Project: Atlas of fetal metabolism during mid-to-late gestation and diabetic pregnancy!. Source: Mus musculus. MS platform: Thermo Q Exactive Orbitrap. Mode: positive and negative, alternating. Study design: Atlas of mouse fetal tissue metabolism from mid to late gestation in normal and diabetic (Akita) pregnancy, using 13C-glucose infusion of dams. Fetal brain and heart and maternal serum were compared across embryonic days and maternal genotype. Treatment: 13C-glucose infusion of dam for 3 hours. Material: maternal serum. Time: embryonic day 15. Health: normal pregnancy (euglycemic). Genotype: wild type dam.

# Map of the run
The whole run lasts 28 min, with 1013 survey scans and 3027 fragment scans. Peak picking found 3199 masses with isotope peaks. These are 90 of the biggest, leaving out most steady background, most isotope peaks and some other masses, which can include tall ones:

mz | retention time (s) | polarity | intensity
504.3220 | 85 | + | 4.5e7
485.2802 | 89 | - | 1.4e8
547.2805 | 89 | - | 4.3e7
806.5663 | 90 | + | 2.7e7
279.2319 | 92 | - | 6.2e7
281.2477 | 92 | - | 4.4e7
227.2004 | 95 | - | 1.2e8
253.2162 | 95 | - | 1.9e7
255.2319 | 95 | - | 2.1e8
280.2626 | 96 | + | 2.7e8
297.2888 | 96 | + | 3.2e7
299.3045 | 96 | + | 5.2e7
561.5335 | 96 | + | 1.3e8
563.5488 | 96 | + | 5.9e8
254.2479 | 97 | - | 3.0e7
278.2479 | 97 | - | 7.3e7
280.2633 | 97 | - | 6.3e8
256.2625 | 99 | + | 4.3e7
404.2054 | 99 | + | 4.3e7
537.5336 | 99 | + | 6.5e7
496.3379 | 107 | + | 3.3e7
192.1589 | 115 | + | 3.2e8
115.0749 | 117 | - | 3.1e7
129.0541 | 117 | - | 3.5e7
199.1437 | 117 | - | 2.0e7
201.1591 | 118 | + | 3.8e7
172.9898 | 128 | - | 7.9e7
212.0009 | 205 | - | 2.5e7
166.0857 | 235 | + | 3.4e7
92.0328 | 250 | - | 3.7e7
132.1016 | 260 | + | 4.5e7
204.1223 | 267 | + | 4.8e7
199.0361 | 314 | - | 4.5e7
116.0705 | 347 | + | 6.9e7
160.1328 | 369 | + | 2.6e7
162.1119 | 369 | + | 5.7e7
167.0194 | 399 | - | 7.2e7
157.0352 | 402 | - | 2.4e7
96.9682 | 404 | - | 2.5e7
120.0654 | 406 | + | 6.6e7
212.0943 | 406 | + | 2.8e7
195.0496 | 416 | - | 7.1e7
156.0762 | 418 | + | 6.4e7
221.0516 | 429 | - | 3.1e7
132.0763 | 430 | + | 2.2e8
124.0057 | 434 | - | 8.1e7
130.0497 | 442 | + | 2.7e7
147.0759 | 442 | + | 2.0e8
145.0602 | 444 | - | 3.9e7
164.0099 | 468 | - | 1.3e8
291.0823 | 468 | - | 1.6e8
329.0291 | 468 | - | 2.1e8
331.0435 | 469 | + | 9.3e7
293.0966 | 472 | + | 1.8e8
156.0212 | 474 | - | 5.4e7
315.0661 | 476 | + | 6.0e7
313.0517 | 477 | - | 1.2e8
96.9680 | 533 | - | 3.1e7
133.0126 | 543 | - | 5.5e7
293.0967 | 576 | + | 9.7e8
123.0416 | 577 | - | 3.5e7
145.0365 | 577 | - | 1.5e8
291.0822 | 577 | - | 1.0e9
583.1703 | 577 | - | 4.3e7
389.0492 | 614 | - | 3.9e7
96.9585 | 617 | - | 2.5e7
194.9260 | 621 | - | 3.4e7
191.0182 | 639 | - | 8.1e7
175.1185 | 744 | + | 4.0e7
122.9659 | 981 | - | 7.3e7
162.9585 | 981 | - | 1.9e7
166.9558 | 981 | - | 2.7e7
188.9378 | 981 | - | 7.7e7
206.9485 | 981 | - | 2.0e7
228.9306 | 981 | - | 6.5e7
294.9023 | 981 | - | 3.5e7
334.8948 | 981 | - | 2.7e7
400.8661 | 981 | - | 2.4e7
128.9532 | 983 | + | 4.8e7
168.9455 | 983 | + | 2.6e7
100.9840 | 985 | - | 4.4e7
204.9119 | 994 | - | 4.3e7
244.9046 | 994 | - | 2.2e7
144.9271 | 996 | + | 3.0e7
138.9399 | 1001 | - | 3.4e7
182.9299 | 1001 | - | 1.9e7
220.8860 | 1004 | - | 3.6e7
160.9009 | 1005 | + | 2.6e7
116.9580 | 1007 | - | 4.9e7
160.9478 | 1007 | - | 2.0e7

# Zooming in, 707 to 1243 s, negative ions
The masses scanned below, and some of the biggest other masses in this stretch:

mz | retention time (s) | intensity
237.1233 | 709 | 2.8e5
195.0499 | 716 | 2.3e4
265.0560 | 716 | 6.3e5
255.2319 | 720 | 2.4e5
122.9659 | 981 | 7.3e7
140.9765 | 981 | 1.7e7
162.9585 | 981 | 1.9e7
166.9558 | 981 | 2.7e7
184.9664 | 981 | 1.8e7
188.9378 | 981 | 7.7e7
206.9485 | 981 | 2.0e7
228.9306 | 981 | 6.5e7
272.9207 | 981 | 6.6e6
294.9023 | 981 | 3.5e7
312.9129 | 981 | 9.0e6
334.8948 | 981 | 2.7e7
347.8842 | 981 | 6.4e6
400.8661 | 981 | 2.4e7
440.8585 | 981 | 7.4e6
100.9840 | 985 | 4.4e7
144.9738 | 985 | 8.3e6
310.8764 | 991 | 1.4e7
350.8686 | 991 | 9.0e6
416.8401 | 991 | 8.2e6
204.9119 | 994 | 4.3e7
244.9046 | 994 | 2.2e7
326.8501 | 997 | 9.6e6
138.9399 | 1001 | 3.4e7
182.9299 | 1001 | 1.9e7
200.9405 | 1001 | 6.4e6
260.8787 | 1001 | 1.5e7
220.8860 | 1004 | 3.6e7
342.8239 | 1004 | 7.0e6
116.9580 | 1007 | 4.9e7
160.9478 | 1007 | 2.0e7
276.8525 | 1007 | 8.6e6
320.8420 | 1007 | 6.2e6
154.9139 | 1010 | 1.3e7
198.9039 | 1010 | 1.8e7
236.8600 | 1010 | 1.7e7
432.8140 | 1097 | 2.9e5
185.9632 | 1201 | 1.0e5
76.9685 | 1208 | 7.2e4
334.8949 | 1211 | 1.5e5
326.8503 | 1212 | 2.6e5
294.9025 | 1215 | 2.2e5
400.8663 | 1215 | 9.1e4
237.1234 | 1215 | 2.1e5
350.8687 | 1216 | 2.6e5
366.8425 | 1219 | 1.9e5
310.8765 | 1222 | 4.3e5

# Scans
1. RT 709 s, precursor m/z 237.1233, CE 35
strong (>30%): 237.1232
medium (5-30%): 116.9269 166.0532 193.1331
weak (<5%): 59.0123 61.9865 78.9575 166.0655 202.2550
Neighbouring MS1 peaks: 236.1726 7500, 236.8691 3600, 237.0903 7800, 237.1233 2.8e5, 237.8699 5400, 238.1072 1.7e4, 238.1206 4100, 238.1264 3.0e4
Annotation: Ion formula probably C12H17N2O3-. A better scan would help confirm this.

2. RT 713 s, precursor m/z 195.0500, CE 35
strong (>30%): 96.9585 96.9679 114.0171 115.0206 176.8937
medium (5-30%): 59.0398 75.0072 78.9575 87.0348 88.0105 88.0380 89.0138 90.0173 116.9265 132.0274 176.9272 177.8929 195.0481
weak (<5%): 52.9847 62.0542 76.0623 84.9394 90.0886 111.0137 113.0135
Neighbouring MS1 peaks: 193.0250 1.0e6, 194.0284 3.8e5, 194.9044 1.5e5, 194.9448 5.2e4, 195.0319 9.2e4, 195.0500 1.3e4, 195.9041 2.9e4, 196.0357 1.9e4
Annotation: Ion formula probably C6H11O7-. This spectrum alone may not be enough to confirm it. The spectrum may be mixed.

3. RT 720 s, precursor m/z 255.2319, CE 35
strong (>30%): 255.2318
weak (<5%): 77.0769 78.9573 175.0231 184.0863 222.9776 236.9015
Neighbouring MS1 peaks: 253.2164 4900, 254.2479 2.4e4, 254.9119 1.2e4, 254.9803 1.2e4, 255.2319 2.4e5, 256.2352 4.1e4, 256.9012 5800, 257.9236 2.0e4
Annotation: C16H31O2-; most likely C16H32O2 as [M-H]-. No structure assigned.

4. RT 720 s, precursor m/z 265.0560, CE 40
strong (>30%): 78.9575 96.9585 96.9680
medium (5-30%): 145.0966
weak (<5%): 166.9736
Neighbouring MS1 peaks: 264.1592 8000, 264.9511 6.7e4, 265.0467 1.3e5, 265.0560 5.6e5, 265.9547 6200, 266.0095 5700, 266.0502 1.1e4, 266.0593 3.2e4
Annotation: Likely inorganic or metal-containing ion.

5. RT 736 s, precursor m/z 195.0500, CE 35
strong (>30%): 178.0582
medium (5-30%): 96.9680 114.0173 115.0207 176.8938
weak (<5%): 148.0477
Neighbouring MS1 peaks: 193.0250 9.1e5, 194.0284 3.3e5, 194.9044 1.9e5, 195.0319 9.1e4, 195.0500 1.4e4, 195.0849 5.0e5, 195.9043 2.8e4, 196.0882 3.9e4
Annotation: Ion formula probably C6H11O7-. This spectrum alone may not be enough to confirm it. Much of the strong signal is not assigned to this ion. The spectrum may be mixed.

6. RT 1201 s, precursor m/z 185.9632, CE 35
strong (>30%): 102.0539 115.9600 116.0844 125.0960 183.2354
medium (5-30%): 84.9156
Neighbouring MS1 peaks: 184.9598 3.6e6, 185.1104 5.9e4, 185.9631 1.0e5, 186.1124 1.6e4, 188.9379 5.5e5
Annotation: Likely inorganic or metal-containing ion. A better scan would help confirm this.

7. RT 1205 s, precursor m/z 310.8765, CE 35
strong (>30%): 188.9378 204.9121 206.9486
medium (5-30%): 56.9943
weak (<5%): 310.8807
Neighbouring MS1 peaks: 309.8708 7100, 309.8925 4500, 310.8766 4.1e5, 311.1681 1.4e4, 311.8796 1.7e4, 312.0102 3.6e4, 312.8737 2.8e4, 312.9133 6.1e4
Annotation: Likely inorganic or metal-containing ion.

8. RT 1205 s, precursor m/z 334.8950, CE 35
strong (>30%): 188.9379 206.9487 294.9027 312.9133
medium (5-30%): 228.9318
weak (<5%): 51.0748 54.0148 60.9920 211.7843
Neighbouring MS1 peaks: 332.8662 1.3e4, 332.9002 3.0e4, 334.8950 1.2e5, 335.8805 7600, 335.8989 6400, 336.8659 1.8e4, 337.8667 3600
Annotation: Likely inorganic or metal-containing ion.

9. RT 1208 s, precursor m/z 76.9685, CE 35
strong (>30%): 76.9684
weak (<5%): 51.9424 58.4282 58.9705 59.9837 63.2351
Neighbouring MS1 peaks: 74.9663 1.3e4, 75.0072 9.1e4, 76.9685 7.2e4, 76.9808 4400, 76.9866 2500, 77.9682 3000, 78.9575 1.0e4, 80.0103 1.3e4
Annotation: Likely inorganic or metal-containing ion. A better scan would help confirm this.

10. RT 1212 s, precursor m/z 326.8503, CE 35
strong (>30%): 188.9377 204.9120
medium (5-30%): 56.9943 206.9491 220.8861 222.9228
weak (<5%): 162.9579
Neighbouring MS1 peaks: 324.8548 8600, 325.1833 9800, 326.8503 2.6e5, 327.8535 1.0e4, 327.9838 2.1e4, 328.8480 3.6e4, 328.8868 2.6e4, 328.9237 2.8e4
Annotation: Likely inorganic or metal-containing ion.

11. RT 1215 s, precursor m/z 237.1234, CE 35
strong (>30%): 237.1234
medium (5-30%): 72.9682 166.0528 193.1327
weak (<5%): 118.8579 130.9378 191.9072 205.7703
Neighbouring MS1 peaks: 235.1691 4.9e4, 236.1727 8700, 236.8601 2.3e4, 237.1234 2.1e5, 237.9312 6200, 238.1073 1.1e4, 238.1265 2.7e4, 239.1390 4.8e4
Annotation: Ion formula probably C12H17N2O3-. A better scan would help confirm this.

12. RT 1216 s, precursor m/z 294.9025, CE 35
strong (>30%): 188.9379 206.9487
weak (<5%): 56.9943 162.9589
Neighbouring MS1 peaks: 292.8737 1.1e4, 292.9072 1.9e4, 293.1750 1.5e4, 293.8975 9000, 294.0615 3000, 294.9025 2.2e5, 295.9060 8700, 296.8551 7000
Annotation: Likely inorganic or metal-containing ion.

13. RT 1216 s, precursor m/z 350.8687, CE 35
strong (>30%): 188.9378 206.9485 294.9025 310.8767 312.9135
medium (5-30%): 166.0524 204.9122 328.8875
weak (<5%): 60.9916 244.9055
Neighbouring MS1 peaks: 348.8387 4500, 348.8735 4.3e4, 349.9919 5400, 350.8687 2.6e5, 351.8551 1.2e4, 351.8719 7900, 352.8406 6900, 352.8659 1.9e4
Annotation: Likely inorganic or metal-containing ion.

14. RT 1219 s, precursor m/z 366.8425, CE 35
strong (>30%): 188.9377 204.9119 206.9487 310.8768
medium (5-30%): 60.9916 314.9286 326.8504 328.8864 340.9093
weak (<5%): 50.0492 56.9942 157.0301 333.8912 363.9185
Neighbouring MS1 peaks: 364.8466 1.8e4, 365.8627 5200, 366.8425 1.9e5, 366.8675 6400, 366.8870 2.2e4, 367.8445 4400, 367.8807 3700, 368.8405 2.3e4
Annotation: Likely inorganic or metal-containing ion.

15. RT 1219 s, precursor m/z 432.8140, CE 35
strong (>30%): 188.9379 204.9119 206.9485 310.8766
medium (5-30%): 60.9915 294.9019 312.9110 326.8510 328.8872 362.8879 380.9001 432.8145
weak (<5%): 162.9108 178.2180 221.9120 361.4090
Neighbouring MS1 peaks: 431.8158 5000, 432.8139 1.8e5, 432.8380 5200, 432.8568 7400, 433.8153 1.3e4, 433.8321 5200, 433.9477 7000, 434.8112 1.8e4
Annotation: Likely inorganic or metal-containing ion.

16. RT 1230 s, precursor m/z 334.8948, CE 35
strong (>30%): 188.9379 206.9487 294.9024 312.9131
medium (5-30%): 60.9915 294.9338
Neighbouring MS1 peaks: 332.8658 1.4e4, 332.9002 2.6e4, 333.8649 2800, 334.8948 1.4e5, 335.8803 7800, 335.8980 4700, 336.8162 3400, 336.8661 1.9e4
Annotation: Likely inorganic or metal-containing ion.

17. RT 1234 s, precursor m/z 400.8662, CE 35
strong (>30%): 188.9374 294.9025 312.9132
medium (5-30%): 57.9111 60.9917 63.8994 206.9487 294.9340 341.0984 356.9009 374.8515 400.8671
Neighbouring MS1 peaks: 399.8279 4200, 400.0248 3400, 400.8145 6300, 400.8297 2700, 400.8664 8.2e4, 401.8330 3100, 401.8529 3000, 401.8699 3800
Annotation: Likely inorganic or metal-containing ion.

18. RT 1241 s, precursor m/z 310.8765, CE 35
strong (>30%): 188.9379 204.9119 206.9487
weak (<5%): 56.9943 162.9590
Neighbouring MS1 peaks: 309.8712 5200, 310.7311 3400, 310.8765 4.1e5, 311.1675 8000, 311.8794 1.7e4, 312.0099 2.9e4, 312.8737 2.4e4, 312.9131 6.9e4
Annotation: Likely inorganic or metal-containing ion.

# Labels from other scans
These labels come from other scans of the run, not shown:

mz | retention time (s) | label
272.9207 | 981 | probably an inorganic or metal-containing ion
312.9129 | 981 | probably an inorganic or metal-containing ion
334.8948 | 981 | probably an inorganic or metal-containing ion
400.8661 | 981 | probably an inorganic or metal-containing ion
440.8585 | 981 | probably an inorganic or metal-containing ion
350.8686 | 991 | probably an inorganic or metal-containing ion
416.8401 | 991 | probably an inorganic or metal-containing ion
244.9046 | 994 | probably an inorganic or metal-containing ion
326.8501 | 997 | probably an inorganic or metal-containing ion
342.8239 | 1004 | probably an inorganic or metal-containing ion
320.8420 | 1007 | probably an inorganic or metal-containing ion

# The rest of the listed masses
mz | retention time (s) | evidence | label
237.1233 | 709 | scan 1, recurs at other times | tentatively C12H17N2O3- (perhaps background, or a peak's tail)
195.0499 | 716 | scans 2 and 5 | tentatively C6H11O7- (the spectrum may be mixed)
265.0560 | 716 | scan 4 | probably an inorganic or metal-containing ion
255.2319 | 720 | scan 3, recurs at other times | probably C16H32O2 [M-H]- (perhaps background, or a peak's tail)
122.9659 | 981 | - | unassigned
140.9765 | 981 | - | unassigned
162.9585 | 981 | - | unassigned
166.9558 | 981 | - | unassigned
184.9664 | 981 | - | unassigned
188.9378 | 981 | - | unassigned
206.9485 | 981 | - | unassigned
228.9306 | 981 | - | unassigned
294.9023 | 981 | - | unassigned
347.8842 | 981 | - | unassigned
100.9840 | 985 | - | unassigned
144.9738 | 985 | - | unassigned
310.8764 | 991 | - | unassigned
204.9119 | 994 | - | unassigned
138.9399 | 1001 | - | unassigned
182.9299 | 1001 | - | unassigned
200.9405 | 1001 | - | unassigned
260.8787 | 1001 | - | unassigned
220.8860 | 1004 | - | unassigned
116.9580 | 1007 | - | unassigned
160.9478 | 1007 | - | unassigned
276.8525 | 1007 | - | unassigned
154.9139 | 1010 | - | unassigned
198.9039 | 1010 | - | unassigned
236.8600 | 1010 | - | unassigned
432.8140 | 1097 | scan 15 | probably an inorganic or metal-containing ion
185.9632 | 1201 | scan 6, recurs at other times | probably an inorganic or metal-containing ion (perhaps background, or a peak's tail)
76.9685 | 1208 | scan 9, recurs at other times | probably an inorganic or metal-containing ion (perhaps background, or a peak's tail)
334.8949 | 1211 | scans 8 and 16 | probably an inorganic or metal-containing ion
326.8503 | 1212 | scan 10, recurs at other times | probably an inorganic or metal-containing ion (perhaps background, or a peak's tail)
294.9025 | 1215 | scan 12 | probably an inorganic or metal-containing ion
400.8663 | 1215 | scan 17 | probably an inorganic or metal-containing ion
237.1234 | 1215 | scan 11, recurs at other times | tentatively C12H17N2O3- (perhaps background, or a peak's tail)
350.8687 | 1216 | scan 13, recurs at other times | probably an inorganic or metal-containing ion (perhaps background, or a peak's tail)
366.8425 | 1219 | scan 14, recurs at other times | probably an inorganic or metal-containing ion (perhaps background, or a peak's tail)
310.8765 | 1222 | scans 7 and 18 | probably an inorganic or metal-containing ion